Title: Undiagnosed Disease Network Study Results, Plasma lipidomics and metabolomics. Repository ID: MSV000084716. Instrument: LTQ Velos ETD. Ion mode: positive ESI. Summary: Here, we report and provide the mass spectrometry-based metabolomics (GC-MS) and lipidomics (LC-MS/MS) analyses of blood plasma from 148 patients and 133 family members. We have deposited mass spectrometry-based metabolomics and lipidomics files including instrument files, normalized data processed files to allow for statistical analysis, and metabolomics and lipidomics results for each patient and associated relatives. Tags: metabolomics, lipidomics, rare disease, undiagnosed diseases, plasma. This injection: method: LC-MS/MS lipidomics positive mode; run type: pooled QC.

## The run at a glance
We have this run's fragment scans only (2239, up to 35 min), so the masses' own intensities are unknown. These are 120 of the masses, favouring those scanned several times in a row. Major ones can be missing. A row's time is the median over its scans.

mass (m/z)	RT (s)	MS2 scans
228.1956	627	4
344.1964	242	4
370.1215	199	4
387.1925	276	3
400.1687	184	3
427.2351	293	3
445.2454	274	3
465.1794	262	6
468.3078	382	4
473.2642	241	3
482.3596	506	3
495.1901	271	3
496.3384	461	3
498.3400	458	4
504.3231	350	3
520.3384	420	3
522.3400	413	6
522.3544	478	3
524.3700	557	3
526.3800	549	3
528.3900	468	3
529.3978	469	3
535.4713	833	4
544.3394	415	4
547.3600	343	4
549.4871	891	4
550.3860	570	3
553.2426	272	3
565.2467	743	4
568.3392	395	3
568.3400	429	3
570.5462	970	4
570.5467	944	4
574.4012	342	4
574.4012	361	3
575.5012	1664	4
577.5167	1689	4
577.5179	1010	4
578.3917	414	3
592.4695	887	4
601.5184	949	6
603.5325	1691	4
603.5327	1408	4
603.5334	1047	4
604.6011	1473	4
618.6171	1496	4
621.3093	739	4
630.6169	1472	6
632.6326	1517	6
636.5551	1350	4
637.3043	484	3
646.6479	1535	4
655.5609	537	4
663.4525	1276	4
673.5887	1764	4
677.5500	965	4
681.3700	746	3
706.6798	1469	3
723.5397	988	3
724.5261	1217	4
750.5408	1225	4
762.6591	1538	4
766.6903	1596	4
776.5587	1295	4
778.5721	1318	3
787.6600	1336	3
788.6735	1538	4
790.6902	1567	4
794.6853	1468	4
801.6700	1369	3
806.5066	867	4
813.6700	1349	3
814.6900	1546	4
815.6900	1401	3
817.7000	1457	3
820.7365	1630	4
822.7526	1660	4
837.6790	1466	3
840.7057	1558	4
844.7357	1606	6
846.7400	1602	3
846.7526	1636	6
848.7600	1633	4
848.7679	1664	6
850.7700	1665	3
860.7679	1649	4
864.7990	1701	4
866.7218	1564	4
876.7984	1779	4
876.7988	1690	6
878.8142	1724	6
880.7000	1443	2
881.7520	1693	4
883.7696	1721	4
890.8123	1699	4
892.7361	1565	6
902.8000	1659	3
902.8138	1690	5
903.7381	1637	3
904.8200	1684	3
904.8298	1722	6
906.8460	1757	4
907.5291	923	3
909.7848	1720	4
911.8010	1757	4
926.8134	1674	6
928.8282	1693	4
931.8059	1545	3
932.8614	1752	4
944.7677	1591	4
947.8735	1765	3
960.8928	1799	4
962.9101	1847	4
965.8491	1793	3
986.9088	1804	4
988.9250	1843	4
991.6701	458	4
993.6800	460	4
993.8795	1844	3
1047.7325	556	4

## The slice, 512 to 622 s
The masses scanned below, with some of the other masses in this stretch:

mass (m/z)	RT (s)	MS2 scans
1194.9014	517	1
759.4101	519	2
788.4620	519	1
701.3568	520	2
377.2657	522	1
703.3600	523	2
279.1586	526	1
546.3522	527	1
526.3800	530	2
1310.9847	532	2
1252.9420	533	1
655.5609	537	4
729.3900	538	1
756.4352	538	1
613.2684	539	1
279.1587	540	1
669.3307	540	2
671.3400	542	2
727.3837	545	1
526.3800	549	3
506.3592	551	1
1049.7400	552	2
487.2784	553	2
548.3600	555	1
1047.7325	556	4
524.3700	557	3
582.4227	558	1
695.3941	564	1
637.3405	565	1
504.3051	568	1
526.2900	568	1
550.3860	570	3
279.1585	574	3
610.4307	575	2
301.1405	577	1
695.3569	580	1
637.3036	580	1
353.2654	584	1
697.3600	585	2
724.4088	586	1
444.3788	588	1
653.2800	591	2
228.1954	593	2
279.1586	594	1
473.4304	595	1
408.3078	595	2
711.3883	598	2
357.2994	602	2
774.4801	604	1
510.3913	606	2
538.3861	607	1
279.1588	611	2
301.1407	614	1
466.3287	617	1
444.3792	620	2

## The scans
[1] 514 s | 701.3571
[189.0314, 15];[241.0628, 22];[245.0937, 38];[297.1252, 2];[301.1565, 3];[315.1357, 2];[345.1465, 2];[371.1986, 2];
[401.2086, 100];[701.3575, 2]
Best ion formula, uncertain: C35H59O10P2+.
Assigned peaks:
  m/z 701.3575 C35H59O10P2+ precursor
  m/z 401.2086 C20H34O6P+
  m/z 245.0937 C11H18O4P+
  m/z 241.0628 C11H14O4P+
  m/z 189.0314 C7H10O4P+

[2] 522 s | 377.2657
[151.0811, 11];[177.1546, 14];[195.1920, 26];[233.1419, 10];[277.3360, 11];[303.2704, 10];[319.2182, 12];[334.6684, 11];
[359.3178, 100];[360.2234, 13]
Best ion formula, uncertain: C21H38NaO4+. This ion alone may not settle the call.

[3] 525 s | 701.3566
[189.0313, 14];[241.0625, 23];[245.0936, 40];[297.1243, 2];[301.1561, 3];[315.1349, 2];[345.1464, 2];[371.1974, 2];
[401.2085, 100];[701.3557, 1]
Best ion formula, uncertain: C35H59O10P2+.
Assigned peaks:
  m/z 701.3557 C35H59O10P2+ precursor
  m/z 401.2085 C20H34O6P+
  m/z 245.0936 C11H18O4P+
  m/z 241.0625 C11H14O4P+
  m/z 189.0313 C7H10O4P+

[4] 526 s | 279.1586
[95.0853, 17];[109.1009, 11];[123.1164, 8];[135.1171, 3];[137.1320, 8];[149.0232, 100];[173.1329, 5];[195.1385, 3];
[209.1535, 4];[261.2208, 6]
C16H23O4+; most likely C16H22O4 as [M+H]+. No structure assigned.
Assigned peaks:
  m/z 209.1535 C13H21O2+
  m/z 173.1329 C13H17+
  m/z 149.0232 C8H5O3+
  m/z 137.1320 C10H17+
  m/z 123.1164 C9H15+
  m/z 109.1009 C8H13+
  m/z 95.0853 C7H11+

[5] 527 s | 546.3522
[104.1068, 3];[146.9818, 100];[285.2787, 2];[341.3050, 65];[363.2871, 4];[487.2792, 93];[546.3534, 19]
Likely the lipid LPC 18:0 (C26H54NO7P, [M+Na]+).
Assigned peaks:
  m/z 546.3534 C26H54NNaO7P+ precursor
  m/z 487.2792 C23H45NaO7P+
  m/z 341.3050 C21H41O3+
  m/z 146.9818 C2H5NaO4P+

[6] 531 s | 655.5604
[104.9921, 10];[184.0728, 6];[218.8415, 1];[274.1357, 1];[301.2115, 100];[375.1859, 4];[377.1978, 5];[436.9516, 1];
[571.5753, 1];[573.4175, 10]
Best ion formula, uncertain: C38H75N2O6+. This scan alone may not settle the call.
Assigned peaks:
  m/z 301.2115 C15H29N2O4+

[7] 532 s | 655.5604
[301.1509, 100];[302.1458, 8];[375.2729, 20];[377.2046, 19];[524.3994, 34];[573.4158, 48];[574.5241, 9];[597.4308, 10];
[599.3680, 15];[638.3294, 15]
Best ion formula, uncertain: C38H75N2O6+. This scan alone may not settle the call.

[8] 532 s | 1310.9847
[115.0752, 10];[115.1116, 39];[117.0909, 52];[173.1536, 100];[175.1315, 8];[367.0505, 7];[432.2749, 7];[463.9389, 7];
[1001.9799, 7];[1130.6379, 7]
By mass alone: 173.1536 C10H21O2+, 117.0909 C6H13O2+, 115.1116 C7H15O+, 115.0752 C6H11O2+.

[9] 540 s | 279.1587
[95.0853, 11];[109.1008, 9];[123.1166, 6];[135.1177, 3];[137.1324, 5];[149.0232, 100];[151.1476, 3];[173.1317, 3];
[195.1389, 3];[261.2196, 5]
[M+H]+ of C16H22O4; a weak lead is Dibutyl phthalate, CCCCOC(=O)c1ccccc1C(=O)OCCCC or something close to it. Class: Benzene and substituted derivatives.
Assigned peaks:
  m/z 149.0232 C8H5O3+
  m/z 137.1324 C10H17+
  m/z 123.1166 C9H15+
  m/z 109.1008 C8H13+
  m/z 95.0853 C7H11+

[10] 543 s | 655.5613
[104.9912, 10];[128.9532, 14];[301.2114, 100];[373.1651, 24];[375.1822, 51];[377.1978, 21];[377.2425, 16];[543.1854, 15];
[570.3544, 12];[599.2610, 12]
Best ion formula, uncertain: C38H75N2O6+. This scan alone may not settle the call.

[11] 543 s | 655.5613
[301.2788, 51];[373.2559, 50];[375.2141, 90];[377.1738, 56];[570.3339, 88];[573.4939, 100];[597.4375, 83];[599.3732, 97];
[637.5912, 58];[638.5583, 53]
Best ion formula, uncertain: C38H75N2O6+. This scan alone may not settle the call.

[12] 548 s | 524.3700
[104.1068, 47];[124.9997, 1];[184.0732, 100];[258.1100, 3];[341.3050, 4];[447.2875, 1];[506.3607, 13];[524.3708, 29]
Level 3: LPC 18:0 | C26H54NO7P | [M+H]+.
Assigned peaks:
  m/z 524.3708 C26H55NO7P+ precursor
  m/z 506.3607 C26H53NO6P+
  m/z 184.0732 C5H15NO4P+
  m/z 104.1068 C5H14NO+

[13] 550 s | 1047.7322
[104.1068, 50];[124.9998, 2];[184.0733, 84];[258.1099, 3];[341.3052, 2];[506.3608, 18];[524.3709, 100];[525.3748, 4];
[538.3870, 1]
Comes out with scan 12, and the two masses fit one molecule, C26H54NO7P, as [M+H]+ there and [2M+H]+ here. That would make the ion C52H109N2O14P2+.
Assigned peaks:
  m/z 184.0733 C5H15NO4P+
  m/z 104.1068 C5H14NO+

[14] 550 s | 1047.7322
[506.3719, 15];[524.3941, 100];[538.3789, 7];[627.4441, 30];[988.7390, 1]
Appears at about the same time as scan 12, and the two masses fit one molecule, C26H54NO7P, as [M+H]+ there and [2M+H]+ here. So this ion is probably C52H109N2O14P2+.

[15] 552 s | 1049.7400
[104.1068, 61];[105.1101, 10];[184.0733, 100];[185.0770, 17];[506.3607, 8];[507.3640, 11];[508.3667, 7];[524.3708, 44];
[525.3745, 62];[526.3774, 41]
The ion is C52H109N2O14P2+. What was isolated is the M+2 isotope of that ion.

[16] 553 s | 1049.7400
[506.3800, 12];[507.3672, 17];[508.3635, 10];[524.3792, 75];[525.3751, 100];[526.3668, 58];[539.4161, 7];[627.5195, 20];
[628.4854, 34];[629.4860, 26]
The ion is C52H109N2O14P2+. What was isolated is the M+2 isotope of that ion.

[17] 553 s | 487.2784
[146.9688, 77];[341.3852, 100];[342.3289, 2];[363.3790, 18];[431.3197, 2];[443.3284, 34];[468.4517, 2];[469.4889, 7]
Best ion formula, uncertain: C23H45NaO7P+. This scan alone may not settle the call.

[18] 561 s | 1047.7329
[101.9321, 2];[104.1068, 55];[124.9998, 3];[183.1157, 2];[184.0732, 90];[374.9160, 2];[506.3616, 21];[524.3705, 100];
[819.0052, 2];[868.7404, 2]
This mass peaks at the same time as that of scan 12, and together they fit one molecule, C26H54NO7P, as [M+H]+ there and [2M+H]+ here. That would make the ion C52H109N2O14P2+.
Assigned peaks:
  m/z 184.0732 C5H15NO4P+
  m/z 104.1068 C5H14NO+

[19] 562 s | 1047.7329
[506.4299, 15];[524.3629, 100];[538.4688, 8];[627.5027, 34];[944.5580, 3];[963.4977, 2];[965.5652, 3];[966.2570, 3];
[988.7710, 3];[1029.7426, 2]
This mass peaks at the same time as that of scan 12, and together they fit one molecule, C26H54NO7P, as [M+H]+ there and [2M+H]+ here. The ion is then C52H109N2O14P2+.

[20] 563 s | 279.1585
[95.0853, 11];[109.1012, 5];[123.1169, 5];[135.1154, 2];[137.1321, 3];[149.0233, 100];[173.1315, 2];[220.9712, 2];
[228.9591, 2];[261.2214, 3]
[M+H]+ of C16H22O4; a weak lead is Dibutyl phthalate, CCCCOC(=O)c1ccccc1C(=O)OCCCC or something close to it.
Assigned peaks:
  m/z 149.0233 C8H5O3+
  m/z 123.1169 C9H15+
  m/z 109.1012 C8H13+
  m/z 95.0853 C7H11+

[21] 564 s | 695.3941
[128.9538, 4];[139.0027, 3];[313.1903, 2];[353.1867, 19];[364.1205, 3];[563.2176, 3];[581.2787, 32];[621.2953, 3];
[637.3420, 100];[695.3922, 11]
Ranked ion formulas (unconfirmed): C32H59N2O14+, score 0.11.

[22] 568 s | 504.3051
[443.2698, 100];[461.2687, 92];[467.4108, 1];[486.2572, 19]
Best ion formula, uncertain: C23H48NNaO7P+. This scan alone may not settle the call. Some main peaks are unassigned, so the spectrum may be mixed.

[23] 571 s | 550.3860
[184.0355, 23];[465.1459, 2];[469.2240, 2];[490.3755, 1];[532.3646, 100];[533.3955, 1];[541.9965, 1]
Best ion formula, uncertain: C28H57NO7P+. Some main peaks are unassigned, so the spectrum may be mixed.

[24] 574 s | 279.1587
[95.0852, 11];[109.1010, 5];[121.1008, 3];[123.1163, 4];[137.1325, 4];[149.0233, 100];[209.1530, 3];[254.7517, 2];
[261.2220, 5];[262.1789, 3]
[M+H]+ of C16H22O4; a weak lead is Dibutyl phthalate, CCCCOC(=O)c1ccccc1C(=O)OCCCC or something close to it. Class: Benzene and substituted derivatives.
Assigned peaks:
  m/z 149.0233 C8H5O3+
  m/z 137.1325 C10H17+
  m/z 123.1163 C9H15+
  m/z 109.1010 C8H13+
  m/z 95.0852 C7H11+

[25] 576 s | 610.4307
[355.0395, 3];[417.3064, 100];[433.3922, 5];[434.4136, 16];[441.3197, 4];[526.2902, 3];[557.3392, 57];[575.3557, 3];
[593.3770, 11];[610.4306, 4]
Best ion formula, uncertain: C34H60NO8+. This scan alone may not settle the call.

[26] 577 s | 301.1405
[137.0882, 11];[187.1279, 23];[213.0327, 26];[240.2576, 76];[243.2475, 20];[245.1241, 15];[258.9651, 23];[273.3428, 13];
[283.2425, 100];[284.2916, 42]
The ion is C16H22NaO4+. This ion alone may not settle the call. Some main peaks are unassigned, so the spectrum may be mixed.

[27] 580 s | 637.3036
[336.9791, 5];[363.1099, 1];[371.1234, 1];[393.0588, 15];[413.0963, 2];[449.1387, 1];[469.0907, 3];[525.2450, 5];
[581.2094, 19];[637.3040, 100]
Best ion formula, uncertain: C33H51O8P2+. This scan alone may not settle the call.

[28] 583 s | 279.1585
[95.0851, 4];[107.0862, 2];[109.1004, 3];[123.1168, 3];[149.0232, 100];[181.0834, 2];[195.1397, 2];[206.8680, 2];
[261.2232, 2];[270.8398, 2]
[M+H]+ of C16H22O4; a weak lead is Dibutyl phthalate, CCCCOC(=O)c1ccccc1C(=O)OCCCC or something close to it.
Assigned peaks:
  m/z 149.0232 C8H5O3+

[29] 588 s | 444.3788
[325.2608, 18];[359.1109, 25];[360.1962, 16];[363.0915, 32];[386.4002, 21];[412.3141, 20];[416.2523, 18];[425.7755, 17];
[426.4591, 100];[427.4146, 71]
Likely siloxane background ion. This scan alone may not settle the call.

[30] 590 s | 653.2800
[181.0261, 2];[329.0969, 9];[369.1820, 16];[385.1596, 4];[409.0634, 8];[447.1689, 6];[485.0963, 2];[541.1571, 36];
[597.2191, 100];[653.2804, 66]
Formula only (level 4): C36H39F3N2O6, [M+H]+.
Assigned peaks:
  m/z 653.2804 C36H40F3N2O6+ precursor
  m/z 597.2191 C32H32F3N2O6+
  m/z 541.1571 C28H24F3N2O6+
  m/z 447.1689 C27H22F3N2O+

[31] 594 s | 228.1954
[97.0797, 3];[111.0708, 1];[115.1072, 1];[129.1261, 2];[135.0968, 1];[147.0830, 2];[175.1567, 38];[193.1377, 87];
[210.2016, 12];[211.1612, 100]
Best ion formula, uncertain: C13H26NO2+. Some main peaks are unassigned, so the spectrum may be mixed.

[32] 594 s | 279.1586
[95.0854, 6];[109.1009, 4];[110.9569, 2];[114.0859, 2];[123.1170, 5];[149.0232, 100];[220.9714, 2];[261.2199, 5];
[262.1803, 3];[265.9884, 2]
[M+H]+ of C16H22O4; a weak lead is Dibutyl phthalate, CCCCOC(=O)c1ccccc1C(=O)OCCCC or something close to it.
Assigned peaks:
  m/z 149.0232 C8H5O3+
  m/z 123.1170 C9H15+
  m/z 109.1009 C8H13+
  m/z 95.0854 C7H11+

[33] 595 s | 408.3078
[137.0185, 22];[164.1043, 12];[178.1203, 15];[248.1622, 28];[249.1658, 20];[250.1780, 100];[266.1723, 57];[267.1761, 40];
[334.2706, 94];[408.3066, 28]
Best ion formula, uncertain: C24H42NO4+. This scan alone may not settle the call. Some main peaks are unassigned, so the spectrum may be mixed.

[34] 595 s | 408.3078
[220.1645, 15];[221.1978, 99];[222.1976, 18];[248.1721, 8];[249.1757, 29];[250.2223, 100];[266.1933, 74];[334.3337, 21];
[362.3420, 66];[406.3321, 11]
Best ion formula, uncertain: C24H42NO4+. This scan alone may not settle the call. Some main peaks are unassigned, so the spectrum may be mixed.

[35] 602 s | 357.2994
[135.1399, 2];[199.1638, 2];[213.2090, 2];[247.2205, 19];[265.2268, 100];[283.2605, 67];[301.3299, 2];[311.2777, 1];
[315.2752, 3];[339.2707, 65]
The ion is C21H41O4+. This scan alone may not settle the call. Some main peaks are unassigned, so the spectrum may be mixed.

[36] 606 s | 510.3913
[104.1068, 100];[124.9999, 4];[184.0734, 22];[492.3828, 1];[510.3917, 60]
Likely the lipid LPC O-18:0 (C26H56NO6P, [M+H]+).
Assigned peaks:
  m/z 510.3917 C26H57NO6P+ precursor
  m/z 184.0734 C5H15NO4P+
  m/z 104.1068 C5H14NO+

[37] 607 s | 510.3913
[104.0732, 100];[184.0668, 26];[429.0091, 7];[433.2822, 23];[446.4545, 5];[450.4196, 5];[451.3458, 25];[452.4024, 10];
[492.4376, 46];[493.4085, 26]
Best ion formula, uncertain: C26H57NO6P+. Some main peaks are unassigned, so the spectrum may be mixed.

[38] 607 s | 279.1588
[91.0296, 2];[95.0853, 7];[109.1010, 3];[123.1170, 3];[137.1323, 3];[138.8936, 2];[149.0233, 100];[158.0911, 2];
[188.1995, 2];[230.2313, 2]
[M+H]+ of C16H22O4; a weak lead is Dibutyl phthalate, CCCCOC(=O)c1ccccc1C(=O)OCCCC or something close to it. Class: Benzene and substituted derivatives.
Assigned peaks:
  m/z 149.0233 C8H5O3+
  m/z 95.0853 C7H11+

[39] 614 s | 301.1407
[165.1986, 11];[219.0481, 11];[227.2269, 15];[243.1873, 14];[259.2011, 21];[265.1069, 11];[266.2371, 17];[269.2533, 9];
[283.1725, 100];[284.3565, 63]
Best ion formula, uncertain: C16H22NaO4+. This scan alone may not settle the call. Some main peaks are unassigned, so the spectrum may be mixed.

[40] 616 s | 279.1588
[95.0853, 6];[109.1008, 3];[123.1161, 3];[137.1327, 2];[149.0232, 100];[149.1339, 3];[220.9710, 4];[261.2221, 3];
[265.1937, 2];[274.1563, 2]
[M+H]+ of C16H22O4; a weak lead is Dibutyl phthalate, CCCCOC(=O)c1ccccc1C(=O)OCCCC or something close to it. Class: Benzene and substituted derivatives.
Assigned peaks:
  m/z 149.0232 C8H5O3+
  m/z 95.0853 C7H11+

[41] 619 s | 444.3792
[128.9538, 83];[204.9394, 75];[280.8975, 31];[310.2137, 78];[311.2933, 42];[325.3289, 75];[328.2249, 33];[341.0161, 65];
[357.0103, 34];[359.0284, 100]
Likely siloxane background ion. This scan alone may not settle the call.

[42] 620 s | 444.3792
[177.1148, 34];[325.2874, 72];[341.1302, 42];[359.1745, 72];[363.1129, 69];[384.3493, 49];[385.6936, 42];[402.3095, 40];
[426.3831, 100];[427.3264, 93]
Likely siloxane background ion. This scan alone may not settle the call.

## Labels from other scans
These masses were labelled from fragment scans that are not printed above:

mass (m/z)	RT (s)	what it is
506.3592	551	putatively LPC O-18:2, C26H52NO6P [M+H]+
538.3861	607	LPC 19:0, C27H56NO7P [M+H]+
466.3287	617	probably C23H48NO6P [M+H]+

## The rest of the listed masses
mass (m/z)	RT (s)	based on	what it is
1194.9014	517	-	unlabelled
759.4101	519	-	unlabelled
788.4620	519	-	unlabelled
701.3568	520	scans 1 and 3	tentatively C35H59O10P2+
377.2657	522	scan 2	tentatively C21H38NaO4+
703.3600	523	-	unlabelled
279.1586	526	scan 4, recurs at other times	probably C16H22O4 [M+H]+ (perhaps background, or a peak's tail)
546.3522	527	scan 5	likely LPC 18:0, C26H54NO7P [M+Na]+
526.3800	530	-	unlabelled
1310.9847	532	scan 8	unlabelled
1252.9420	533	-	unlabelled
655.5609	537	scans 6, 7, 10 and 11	tentatively C38H75N2O6+
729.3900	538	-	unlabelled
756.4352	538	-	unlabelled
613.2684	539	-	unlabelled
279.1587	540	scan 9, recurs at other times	tentatively Dibutyl phthalate or an isomer, C16H22O4 [M+H]+, usually a lab contaminant (perhaps background, or a peak's tail)
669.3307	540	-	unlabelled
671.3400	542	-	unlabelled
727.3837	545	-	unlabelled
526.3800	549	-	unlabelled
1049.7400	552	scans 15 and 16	perhaps an isotope peak of C52H109N2O14P2+
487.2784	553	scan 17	tentatively C23H45NaO7P+
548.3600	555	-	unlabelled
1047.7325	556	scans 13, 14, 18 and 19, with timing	probably [2M+H]+ of the molecule that gives 524.3700 (LPC 18:0)
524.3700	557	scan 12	LPC 18:0, C26H54NO7P [M+H]+
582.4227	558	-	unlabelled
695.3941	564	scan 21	unlabelled
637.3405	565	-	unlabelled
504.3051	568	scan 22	tentatively C23H48NNaO7P+ (the spectrum may be mixed)
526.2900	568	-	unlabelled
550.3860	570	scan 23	tentatively C28H57NO7P+ (the spectrum may be mixed)
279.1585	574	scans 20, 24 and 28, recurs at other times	tentatively Dibutyl phthalate or an isomer, C16H22O4 [M+H]+, usually a lab contaminant (perhaps background, or a peak's tail)
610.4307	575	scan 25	tentatively C34H60NO8+
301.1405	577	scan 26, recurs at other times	probably C16H22NaO4+ (the spectrum may be mixed) (perhaps background, or a peak's tail)
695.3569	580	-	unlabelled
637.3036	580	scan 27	tentatively C33H51O8P2+
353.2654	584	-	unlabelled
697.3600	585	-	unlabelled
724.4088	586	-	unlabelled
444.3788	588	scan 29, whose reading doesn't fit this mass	unlabelled
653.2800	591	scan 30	probably C36H39F3N2O6 [M+H]+
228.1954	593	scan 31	tentatively C13H26NO2+ (the spectrum may be mixed)
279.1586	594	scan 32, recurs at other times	tentatively Dibutyl phthalate or an isomer, C16H22O4 [M+H]+, usually a lab contaminant (perhaps background, or a peak's tail)
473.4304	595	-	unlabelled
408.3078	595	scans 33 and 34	tentatively C24H42NO4+ (the spectrum may be mixed)
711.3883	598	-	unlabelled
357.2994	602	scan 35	probably C21H41O4+ (the spectrum may be mixed)
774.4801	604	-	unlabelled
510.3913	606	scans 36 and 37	likely LPC O-18:0, C26H56NO6P [M+H]+
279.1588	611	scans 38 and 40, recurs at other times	tentatively Dibutyl phthalate or an isomer, C16H22O4 [M+H]+, usually a lab contaminant (perhaps background, or a peak's tail)
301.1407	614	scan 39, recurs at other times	tentatively C16H22NaO4+ (the spectrum may be mixed) (perhaps background, or a peak's tail)
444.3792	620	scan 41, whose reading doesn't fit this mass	unlabelled

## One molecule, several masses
- At 557 s, 2 masses probably come from one molecule, LPC 18:0 (C26H54NO7P): 524.3700 [M+H]+ and 1047.7325 [2M+H]+.